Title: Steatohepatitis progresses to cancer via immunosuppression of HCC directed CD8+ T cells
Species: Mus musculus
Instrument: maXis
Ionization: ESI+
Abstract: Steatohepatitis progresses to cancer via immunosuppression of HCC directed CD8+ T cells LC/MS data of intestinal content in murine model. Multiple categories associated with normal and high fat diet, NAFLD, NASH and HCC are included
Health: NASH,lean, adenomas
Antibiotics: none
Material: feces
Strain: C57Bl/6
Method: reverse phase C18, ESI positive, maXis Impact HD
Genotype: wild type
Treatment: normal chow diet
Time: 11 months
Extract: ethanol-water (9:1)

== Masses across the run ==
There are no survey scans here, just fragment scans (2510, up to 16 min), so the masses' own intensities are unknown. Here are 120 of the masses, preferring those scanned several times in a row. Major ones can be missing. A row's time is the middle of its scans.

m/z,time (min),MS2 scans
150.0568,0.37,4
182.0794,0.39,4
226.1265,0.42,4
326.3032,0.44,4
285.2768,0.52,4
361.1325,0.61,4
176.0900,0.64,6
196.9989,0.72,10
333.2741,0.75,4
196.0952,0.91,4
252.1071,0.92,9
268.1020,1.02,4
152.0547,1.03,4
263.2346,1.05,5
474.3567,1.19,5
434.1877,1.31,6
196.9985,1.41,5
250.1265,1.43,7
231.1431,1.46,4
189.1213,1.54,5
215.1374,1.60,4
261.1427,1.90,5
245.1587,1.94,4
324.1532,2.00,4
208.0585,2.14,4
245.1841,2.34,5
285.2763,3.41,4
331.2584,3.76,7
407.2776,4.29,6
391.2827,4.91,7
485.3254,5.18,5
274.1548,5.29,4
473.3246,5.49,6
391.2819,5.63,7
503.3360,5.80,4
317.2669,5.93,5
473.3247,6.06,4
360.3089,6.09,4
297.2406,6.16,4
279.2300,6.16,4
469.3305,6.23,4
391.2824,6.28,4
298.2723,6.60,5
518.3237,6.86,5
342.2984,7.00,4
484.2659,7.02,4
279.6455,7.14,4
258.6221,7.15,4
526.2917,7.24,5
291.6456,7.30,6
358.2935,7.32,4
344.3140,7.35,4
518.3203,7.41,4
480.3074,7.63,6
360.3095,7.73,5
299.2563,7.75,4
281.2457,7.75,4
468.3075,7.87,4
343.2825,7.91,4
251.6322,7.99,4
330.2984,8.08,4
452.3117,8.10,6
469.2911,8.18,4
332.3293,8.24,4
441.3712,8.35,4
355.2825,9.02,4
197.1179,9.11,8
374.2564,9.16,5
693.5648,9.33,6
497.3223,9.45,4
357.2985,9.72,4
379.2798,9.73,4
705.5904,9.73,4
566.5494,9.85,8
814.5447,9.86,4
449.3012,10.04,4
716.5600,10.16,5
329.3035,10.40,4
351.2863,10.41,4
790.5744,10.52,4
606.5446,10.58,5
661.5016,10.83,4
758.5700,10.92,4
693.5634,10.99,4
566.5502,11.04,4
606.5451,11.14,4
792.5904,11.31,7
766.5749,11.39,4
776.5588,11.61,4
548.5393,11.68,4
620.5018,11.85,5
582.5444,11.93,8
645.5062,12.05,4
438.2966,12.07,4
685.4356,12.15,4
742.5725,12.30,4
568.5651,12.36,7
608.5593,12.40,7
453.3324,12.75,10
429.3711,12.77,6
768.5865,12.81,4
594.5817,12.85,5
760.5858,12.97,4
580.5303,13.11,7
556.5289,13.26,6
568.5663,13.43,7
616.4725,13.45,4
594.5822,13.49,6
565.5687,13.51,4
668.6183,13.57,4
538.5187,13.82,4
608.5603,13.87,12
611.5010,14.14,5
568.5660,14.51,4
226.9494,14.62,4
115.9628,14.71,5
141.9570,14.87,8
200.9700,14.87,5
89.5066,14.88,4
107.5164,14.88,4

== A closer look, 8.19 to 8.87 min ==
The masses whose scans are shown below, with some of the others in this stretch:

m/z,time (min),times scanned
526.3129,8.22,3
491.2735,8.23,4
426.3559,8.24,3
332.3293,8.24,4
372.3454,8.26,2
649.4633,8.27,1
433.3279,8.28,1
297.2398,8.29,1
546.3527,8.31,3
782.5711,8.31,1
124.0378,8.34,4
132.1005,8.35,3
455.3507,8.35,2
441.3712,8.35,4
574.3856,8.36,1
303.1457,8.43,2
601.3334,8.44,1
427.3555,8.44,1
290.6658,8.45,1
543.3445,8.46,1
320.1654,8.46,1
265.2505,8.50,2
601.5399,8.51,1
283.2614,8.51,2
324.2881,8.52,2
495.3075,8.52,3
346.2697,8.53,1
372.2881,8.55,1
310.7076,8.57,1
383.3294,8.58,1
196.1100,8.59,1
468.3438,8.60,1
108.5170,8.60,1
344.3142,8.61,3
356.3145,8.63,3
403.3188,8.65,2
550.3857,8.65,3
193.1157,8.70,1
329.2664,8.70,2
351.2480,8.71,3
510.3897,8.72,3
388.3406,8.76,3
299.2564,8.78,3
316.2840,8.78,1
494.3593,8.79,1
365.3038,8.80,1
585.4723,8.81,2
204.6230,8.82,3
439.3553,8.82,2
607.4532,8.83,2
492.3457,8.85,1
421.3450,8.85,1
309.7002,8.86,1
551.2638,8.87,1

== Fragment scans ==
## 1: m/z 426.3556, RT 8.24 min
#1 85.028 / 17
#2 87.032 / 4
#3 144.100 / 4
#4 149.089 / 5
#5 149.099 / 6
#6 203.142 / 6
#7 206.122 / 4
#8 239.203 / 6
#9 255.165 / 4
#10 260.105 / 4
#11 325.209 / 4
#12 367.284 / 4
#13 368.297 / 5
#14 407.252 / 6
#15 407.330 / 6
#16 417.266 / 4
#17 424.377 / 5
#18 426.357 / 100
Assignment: Level 3: CAR 18:1 | C25H47NO4 | [M+H]+.
Fragment ions:
85.028 C4H5O2+
144.100 C7H14NO2+
203.142 C14H19O+
367.284 C22H39O4+ (C3H9N lost)
426.357 C25H48NO4+ precursor

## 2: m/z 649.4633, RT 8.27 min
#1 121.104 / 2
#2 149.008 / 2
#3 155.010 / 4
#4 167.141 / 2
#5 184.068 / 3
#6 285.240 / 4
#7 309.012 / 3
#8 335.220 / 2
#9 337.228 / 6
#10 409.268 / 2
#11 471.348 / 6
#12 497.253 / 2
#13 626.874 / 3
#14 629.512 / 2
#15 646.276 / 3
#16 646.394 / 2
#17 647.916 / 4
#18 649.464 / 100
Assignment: Unassigned.

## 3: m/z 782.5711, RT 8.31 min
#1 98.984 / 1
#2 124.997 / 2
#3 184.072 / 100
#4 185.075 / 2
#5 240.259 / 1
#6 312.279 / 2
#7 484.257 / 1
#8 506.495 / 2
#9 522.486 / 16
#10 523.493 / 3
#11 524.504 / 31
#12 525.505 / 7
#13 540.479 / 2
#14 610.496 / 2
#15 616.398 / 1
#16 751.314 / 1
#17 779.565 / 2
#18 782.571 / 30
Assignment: Likely the lipid PC 36:4 (C44H80NO8P, [M+H]+). Confidence 0.75.
Fragment ions:
184.072 C5H15NO4P+
522.486 C33H64NO3+
782.571 C44H81NO8P+ precursor

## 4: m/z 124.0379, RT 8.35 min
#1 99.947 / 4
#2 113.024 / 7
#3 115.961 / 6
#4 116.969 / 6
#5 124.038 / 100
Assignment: Best ion formula, uncertain: C6H6NO2+. A better scan would help confirm this.

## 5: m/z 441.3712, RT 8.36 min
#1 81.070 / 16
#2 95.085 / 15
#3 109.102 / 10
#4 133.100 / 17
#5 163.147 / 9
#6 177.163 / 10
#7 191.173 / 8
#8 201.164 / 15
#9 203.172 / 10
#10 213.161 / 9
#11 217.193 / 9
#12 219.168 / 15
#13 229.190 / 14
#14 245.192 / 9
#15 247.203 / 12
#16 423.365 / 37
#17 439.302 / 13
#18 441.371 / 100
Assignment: The ion is C30H49O2+. Confidence 0.99.
Fragment ions:
81.070 C6H9+
95.085 C7H11+
109.102 C8H13+
133.100 C10H13+
163.147 C12H19+
177.163 C13H21+
201.164 C15H21+
213.161 C16H21+
217.193 C16H25+
247.203 C17H27O+ (C13H22O lost)
441.371 C30H49O2+ precursor
Chance of each structure:
soyasapogenol B, CC1(C)CC(O)C2(C)CCC3(C)C(=CCC4C5(C)CCC(O)C(C)(CO)C5CCC43C)C2C1 as [M+H-H2O]+, p=10%
Soyaspongenol C, CC1(C)C=CC2(C)CCC3(C)C(=CCC4C5(C)CCC(O)C(C)(CO)C5CCC43C)C2C1 as [M+H]+, p=6%
CC12CCC(C3(C)CO3)C1C1CCC3C4(C)CCC(=O)C(C)(C)C4CCC3(C)C1(C)CC2 as [M+H]+, p=3%
something else, p=81%

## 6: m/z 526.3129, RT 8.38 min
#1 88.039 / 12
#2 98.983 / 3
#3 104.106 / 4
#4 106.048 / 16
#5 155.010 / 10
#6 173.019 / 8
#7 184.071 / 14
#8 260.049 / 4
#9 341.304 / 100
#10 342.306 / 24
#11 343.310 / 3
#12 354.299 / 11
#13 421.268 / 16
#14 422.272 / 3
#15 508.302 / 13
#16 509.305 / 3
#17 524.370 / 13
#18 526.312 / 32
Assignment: Likely the lipid LPS 18:0 (C24H48NO9P, [M+H]+). Confidence 0.77.
Fragment ions:
88.039 C3H6NO2+
106.048 C3H8NO3+
173.019 C3H10O6P+
184.071 C5H15NO4P+
341.304 C21H41O3+ (C3H8NO6P lost)
354.299 C21H40NO3+ (C3H9O6P lost)
421.268 C21H42O6P+ (C3H7NO3 lost)
508.302 C24H47NO8P+ (H2O lost)
526.312 C24H49NO9P+ precursor

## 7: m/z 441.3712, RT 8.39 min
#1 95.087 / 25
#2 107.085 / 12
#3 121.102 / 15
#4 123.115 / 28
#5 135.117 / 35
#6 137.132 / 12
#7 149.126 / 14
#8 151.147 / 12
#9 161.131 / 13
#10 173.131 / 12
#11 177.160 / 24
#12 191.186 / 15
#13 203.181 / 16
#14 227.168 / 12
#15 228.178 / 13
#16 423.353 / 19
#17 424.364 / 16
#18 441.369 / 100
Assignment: The ion is C30H49O2+.

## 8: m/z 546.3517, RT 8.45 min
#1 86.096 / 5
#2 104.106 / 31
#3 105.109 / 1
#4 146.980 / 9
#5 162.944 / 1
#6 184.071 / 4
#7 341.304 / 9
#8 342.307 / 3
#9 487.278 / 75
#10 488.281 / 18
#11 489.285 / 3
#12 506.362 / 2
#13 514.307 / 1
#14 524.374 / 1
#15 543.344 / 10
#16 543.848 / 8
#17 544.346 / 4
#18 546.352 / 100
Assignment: Level 3: C26H54NO7P | [M+Na]+ | LPC 18:0 or isomer. The spectrum gives chain length, not branching or attachment site. Compound class: lysophosphatidylcholine.
Fragment ions:
86.096 C5H12N+
104.106 C5H14NO+
146.980 C2H5NaO4P+
341.304 C21H41O3+
487.278 C23H45NaO7P+ (C3H9N lost)

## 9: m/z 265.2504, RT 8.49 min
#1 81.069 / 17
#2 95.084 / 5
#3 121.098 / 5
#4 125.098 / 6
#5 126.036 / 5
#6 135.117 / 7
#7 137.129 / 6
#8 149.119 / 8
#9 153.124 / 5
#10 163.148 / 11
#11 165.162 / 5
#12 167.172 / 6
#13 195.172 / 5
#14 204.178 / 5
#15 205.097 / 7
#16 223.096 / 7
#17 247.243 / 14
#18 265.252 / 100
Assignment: The ion is C18H33O+.

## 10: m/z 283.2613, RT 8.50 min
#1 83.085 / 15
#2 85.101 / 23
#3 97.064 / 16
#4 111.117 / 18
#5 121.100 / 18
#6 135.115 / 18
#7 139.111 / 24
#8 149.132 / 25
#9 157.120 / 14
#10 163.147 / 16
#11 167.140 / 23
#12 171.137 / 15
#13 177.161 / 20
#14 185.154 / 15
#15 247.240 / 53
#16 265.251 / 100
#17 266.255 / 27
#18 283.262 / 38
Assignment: The ion is C18H35O2+. Confidence 1.00.
Fragment ions:
83.085 C6H11+
85.101 C6H13+ (C12H22O2 lost)
97.064 C6H9O+ (C12H26O lost)
111.117 C8H15+ (C10H20O2 lost)
121.100 C9H13+
135.115 C10H15+
139.111 C9H15O+ (C9H20O lost)
149.132 C11H17+
157.120 C9H17O2+ (C9H18 lost)
167.140 C11H19O+ (C7H16O lost)
171.137 C10H19O2+ (C8H16 lost)
247.240 C18H31+ (2 H2O lost)
265.251 C18H33O+ (H2O lost)
283.262 C18H35O2+ precursor

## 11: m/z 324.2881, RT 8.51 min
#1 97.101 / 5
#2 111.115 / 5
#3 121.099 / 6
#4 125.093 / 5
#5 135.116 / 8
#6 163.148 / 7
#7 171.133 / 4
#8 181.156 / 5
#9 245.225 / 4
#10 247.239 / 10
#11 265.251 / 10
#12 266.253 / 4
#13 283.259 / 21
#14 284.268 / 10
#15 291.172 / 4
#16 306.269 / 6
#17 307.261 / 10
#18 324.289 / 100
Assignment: Best ion formula, uncertain: C20H38NO2+. Confidence 0.83.
Fragment ions:
97.101 C7H13+
111.115 C8H15+
121.099 C9H13+
135.116 C10H15+ (C10H23NO2 lost)
163.148 C12H19+ (C8H19NO2 lost)
181.156 C12H21O+ (C8H17NO lost)
245.225 C18H29+
247.239 C18H31+ (C2H7NO2 lost)
265.251 C18H33O+ (C2H5NO lost)
283.259 C18H35O2+ (C2H3N lost)
307.261 C20H35O2+ (NH3 lost)
324.289 C20H38NO2+ precursor

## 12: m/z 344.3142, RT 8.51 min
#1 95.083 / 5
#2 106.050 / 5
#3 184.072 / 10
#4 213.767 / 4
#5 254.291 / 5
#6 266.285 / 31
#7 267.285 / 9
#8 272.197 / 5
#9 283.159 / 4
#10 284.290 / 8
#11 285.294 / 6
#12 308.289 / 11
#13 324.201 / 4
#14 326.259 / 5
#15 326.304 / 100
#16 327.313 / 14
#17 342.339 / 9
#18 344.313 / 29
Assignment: Tentatively the lipid Cer 20:0;O2 (C20H41NO3, [M+H]+). A better scan would help confirm this. Confidence 0.53.
Fragment ions:
106.050 C3H8NO3+
284.290 C18H38NO+ (C2H4O2 lost)
326.304 C20H40NO2+ (H2O lost)
344.313 C20H42NO3+ precursor

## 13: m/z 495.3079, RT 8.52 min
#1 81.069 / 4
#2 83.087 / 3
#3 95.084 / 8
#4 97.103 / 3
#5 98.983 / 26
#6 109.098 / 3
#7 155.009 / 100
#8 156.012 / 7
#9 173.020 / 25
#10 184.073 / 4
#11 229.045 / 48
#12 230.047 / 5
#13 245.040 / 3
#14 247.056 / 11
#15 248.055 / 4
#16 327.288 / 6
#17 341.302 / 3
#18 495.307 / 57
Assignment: Likely the lipid LPG O-18:2 (C24H47O8P, [M+H]+). Confidence 0.74.
Fragment ions:
81.069 C6H9+
95.084 C7H11+
98.983 H4O4P+
155.009 C3H8O5P+
173.020 C3H10O6P+
229.045 C6H14O7P+
327.288 C20H39O3+ (C4H9O5P lost)
495.307 C24H48O8P+ precursor

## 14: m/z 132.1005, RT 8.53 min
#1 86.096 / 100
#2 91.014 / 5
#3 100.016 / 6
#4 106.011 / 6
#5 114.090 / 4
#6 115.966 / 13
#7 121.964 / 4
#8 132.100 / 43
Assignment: [M+H]+ of C6H13NO2; a weak lead is Leucine, CC(C)CC(N)C(=O)O or something close to it. Confidence 0.51. Class: Carboxylic acids and derivatives.
Fragment ions:
86.096 C5H12N+ (CH2O2 lost)
114.090 C6H12NO+ (H2O lost)
132.100 C6H14NO2+ precursor

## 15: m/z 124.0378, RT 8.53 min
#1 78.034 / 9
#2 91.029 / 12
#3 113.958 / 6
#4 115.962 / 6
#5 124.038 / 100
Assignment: Best ion formula, uncertain: C6H6NO2+.

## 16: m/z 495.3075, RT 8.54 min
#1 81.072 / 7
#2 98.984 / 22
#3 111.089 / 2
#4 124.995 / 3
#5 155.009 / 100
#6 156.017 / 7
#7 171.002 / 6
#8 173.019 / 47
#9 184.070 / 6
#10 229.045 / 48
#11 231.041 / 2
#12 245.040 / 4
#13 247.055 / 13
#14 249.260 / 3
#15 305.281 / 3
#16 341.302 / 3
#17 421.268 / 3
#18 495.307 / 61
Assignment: Likely the lipid LPG O-18:2 (C24H47O8P, [M+H]+). Confidence 0.73.
Fragment ions:
98.984 H4O4P+
155.009 C3H8O5P+
171.002 C3H8O6P+
173.019 C3H10O6P+
245.040 C6H14O8P+
495.307 C24H48O8P+ precursor

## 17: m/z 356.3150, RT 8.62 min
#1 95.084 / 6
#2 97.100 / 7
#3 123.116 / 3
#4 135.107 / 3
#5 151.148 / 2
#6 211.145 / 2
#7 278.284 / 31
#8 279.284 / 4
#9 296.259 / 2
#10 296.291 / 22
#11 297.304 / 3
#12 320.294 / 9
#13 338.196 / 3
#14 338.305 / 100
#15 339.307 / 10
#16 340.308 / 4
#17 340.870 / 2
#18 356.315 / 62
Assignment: Tentatively the lipid Cer 21:1;O2 (C21H41NO3, [M+H]+). Confidence 0.59.
Fragment ions:
95.084 C7H11+
97.100 C7H13+
278.284 C19H36N+ (C2H6O3 lost)
296.291 C19H38NO+ (C2H4O2 lost)
320.294 C21H38NO+ (2 H2O lost)
338.305 C21H40NO2+ (H2O lost)
356.315 C21H42NO3+ precursor

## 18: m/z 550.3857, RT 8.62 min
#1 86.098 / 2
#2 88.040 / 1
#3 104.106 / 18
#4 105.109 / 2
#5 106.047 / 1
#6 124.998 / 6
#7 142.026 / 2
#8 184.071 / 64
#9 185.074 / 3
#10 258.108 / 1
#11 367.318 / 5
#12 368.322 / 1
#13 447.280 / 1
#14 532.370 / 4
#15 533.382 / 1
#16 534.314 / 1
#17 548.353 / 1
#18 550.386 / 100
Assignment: Lipid: LPC 20:1 (C28H56NO7P, [M+H]+).
Fragment ions:
104.106 C5H14NO+
124.998 C2H6O4P+
184.071 C5H15NO4P+
367.318 C23H43O3+ (C5H14NO4P lost)
532.370 C28H55NO6P+ (H2O lost)
550.386 C28H57NO7P+ precursor

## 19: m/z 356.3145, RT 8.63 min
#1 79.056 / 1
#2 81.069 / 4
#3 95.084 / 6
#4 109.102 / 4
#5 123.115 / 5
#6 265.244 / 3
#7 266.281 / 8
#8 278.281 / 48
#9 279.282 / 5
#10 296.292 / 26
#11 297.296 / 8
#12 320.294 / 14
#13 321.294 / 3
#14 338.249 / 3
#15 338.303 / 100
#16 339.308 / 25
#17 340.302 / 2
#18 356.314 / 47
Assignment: Tentatively the lipid Cer 21:1;O2 (C21H41NO3, [M+H]+). Confidence 0.61.
Fragment ions:
95.084 C7H11+
109.102 C8H13+
123.115 C9H15+
266.281 C18H36N+ (C3H6O3 lost)
278.281 C19H36N+ (C2H6O3 lost)
296.292 C19H38NO+ (C2H4O2 lost)
320.294 C21H38NO+ (2 H2O lost)
338.303 C21H40NO2+ (H2O lost)
356.314 C21H42NO3+ precursor

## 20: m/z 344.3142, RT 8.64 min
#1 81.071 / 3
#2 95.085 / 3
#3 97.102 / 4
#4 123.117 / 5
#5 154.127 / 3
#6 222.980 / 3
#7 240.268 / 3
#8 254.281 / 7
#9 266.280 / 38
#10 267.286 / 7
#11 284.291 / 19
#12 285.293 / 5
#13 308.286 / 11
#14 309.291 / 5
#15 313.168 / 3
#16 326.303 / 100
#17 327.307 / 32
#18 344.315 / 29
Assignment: Likely the lipid Cer 20:0;O2 (C20H41NO3, [M+H]+). Confidence 0.88.
Fragment ions:
97.102 C7H13+
123.117 C9H15+
254.281 C17H36N+ (C3H6O3 lost)
266.280 C18H36N+ (C2H6O3 lost)
284.291 C18H38NO+ (C2H4O2 lost)
326.303 C20H40NO2+ (H2O lost)
344.315 C20H42NO3+ precursor

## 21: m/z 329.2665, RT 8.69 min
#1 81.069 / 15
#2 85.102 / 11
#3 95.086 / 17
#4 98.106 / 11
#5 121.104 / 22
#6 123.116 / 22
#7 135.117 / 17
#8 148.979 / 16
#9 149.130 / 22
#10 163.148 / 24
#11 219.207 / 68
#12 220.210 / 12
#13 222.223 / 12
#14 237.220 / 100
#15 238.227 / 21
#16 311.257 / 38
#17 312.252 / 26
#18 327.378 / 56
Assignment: Tentatively the lipid MG 16:1 (C19H36O4, [M+H]+). Confidence 0.58.
Fragment ions:
81.069 C6H9+
95.086 C7H11+
123.116 C9H15+
135.117 C10H15+
149.130 C11H17+
163.148 C12H19+
219.207 C16H27+
237.220 C16H29O+ (C3H8O3 lost)
311.257 C19H35O3+ (H2O lost)

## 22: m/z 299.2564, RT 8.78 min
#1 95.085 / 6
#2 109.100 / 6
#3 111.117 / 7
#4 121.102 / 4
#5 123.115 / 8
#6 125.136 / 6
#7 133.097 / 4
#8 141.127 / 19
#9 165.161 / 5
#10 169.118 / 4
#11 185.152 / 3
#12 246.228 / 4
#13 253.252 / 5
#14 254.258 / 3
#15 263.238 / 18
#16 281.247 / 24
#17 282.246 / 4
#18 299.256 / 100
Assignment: Ion C18H35O3+, likely [M+H]+ of C18H34O3; structure open. Confidence 0.84.
Fragment ions:
95.085 C7H11+
109.100 C8H13+ (C10H22O3 lost)
111.117 C8H15+ (C10H20O3 lost)
121.102 C9H13+
123.115 C9H15+ (C9H20O3 lost)
141.127 C9H17O+ (C9H18O2 lost)
165.161 C12H21+ (C6H14O3 lost)
185.152 C11H21O2+ (C7H14O lost)
253.252 C17H33O+ (CH2O2 lost)
281.247 C18H33O2+ (H2O lost)
299.256 C18H35O3+ precursor
Chance of each structure for C18H34O3 [M+H]+:
10-Oxooctadecanoic acid, CCCCCCCCC(=O)CCCCCCCCC(=O)O, p=25%
FA 18:1+1O, CCCCCCCCC1OC1CCCCCCCC(=O)O, p=5%
something else, p=70%

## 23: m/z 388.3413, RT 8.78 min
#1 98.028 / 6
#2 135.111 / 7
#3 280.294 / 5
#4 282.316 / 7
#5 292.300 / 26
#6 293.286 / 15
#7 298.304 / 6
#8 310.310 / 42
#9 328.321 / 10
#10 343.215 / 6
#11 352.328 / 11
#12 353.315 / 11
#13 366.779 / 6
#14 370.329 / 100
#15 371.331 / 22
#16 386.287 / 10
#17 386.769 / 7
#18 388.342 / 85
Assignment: The ion is C22H46NO4+. A better scan would help confirm this. Confidence 0.94.
Fragment ions:
292.300 C20H38N+
310.310 C20H40NO+ (C2H6O3 lost)
328.321 C20H42NO2+ (C2H4O2 lost)
370.329 C22H44NO3+ (H2O lost)
388.342 C22H46NO4+ precursor

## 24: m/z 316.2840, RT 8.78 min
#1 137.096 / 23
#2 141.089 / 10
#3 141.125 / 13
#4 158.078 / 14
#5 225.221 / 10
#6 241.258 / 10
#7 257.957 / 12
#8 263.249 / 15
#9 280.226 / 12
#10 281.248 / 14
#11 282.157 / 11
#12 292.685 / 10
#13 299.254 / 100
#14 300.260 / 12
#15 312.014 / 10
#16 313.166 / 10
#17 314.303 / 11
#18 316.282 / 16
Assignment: Appears at about the same time as scan 22, and the two masses fit one molecule, C18H34O3, as [M+H]+ there and [M+NH4]+ here. The ion is then C18H38NO3+.
Fragment ions:
137.096 C9H13O+
141.089 C8H13O2+
141.125 C9H17O+ (C9H21NO2 lost)
225.221 C15H29O+ (C3H9NO2 lost)
281.248 C18H33O2+ (H2O + NH3 lost)
299.254 C18H35O3+ (NH3 lost)
316.282 C18H38NO3+ precursor
Chance of each structure for C18H34O3 [M+NH4]+:
FA 18:1+1O, CCCCCCCCC1OC1CCCCCCCC(=O)O, p=26%
12-Oxooctadecanoic acid, CCCCCCC(=O)CCCCCCCCCCC(=O)O, p=8%
4-Oxooctadecanoic acid, CCCCCCCCCCCCCCC(=O)CCC(=O)O, p=7%
10-Oxooctadecanoic acid, CCCCCCCCC(=O)CCCCCCCCC(=O)O, p=7%
13-oxo-octadecanoic acid, CCCCCC(=O)CCCCCCCCCCCC(=O)O, p=4%
something else, p=48%

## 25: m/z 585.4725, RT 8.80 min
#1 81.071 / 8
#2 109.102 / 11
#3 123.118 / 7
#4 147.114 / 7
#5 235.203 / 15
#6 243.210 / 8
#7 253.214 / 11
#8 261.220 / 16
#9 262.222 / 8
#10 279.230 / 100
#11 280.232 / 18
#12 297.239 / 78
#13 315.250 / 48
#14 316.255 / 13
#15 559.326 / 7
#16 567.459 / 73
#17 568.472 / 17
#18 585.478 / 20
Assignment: Best ion formula, uncertain: C34H65O7+.
Fragment ions:
81.071 C6H9+
109.102 C8H13+
235.203 C16H27O+
243.210 C18H27+
253.214 C16H29O2+
261.220 C18H29O+
279.230 C18H31O2+
297.239 C18H33O3+
315.250 C18H35O4+
567.459 C34H63O6+ (H2O lost)

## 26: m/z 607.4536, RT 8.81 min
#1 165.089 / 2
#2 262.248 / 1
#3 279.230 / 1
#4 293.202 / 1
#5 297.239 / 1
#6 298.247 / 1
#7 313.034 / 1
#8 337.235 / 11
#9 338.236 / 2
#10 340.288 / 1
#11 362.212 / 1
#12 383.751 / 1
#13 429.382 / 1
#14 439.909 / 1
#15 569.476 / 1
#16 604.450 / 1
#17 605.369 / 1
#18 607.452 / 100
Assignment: Best ion formula, uncertain: C34H64NaO7+.
Fragment ions:
279.230 C18H31O2+
607.452 C34H64NaO7+ precursor

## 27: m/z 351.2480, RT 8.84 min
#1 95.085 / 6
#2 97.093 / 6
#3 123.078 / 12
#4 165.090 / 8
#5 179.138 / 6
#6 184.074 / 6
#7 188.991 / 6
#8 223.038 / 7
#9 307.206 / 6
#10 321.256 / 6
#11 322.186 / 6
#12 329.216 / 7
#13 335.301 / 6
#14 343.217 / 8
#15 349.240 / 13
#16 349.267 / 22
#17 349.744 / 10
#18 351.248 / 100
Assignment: Comes out with scan 21, and together they fit one molecule, C19H36O4, as [M+H]+ there and [M+Na]+ here. From this scan alone: Best ion formula, uncertain: C21H35O4+. A better scan would help confirm this.

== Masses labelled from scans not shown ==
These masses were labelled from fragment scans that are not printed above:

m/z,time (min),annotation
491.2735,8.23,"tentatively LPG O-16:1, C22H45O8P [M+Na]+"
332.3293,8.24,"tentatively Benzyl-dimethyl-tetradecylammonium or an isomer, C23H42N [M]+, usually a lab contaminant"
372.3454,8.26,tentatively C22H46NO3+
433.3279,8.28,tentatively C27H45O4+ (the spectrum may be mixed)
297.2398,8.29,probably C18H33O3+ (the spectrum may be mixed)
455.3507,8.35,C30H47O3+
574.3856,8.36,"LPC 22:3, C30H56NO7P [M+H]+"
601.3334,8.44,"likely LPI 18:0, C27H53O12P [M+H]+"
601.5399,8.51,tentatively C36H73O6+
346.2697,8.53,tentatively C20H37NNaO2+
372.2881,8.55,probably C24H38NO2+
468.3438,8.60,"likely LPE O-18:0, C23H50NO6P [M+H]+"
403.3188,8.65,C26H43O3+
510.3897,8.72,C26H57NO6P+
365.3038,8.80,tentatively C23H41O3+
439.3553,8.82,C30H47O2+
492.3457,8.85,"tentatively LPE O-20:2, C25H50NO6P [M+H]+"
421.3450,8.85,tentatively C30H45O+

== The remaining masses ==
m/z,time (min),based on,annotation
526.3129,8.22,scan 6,"likely LPS 18:0, C24H48NO9P [M+H]+"
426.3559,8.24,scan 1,"CAR 18:1, C25H47NO4 [M+H]+"
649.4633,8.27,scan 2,unknown
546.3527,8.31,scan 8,"tentatively LPC 18:0 or an isomer, C26H54NO7P [M+Na]+"
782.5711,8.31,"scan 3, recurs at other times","likely PC 36:4, C44H80NO8P [M+H]+ (perhaps background, or a peak's tail)"
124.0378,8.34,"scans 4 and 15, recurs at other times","tentatively C6H6NO2+ (perhaps background, or a peak's tail)"
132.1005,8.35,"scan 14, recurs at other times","tentatively Leucine or an isomer, C6H13NO2 [M+H]+ (perhaps background, or a peak's tail)"
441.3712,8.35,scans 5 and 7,C30H49O2+
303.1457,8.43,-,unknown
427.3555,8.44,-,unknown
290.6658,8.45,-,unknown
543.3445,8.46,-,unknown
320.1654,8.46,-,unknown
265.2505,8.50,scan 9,probably C18H33O+
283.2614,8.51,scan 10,C18H35O2+
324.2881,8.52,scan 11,tentatively C20H38NO2+
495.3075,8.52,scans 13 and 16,"likely LPG O-18:2, C24H47O8P [M+H]+"
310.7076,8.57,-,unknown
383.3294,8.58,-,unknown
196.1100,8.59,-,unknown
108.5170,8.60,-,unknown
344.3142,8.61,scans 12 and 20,"likely Cer 20:0;O2, C20H41NO3 [M+H]+"
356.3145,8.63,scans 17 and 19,"tentatively Cer 21:1;O2, C21H41NO3 [M+H]+"
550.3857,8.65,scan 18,"LPC 20:1, C28H56NO7P [M+H]+"
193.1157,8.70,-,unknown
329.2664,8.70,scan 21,"tentatively MG 16:1, C19H36O4 [M+H]+"
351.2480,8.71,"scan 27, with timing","tentatively C21H35O4+, though it may just be [M+Na]+ of the molecule that gives 329.2664 (tentatively MG 16:1)"
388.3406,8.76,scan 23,probably C22H46NO4+
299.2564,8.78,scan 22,probably C18H34O3 [M+H]+
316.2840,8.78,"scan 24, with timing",probably [M+NH4]+ of the molecule that gives 299.2564 (C18H34O3)
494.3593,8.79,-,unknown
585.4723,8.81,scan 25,tentatively C34H65O7+
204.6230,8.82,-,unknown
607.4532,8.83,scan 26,tentatively C34H64NaO7+
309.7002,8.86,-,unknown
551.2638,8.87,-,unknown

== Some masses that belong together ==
- At 8.78 min, 2 masses probably come from one molecule, C18H34O3: 299.2564 [M+H]+ and 316.2840 [M+NH4]+.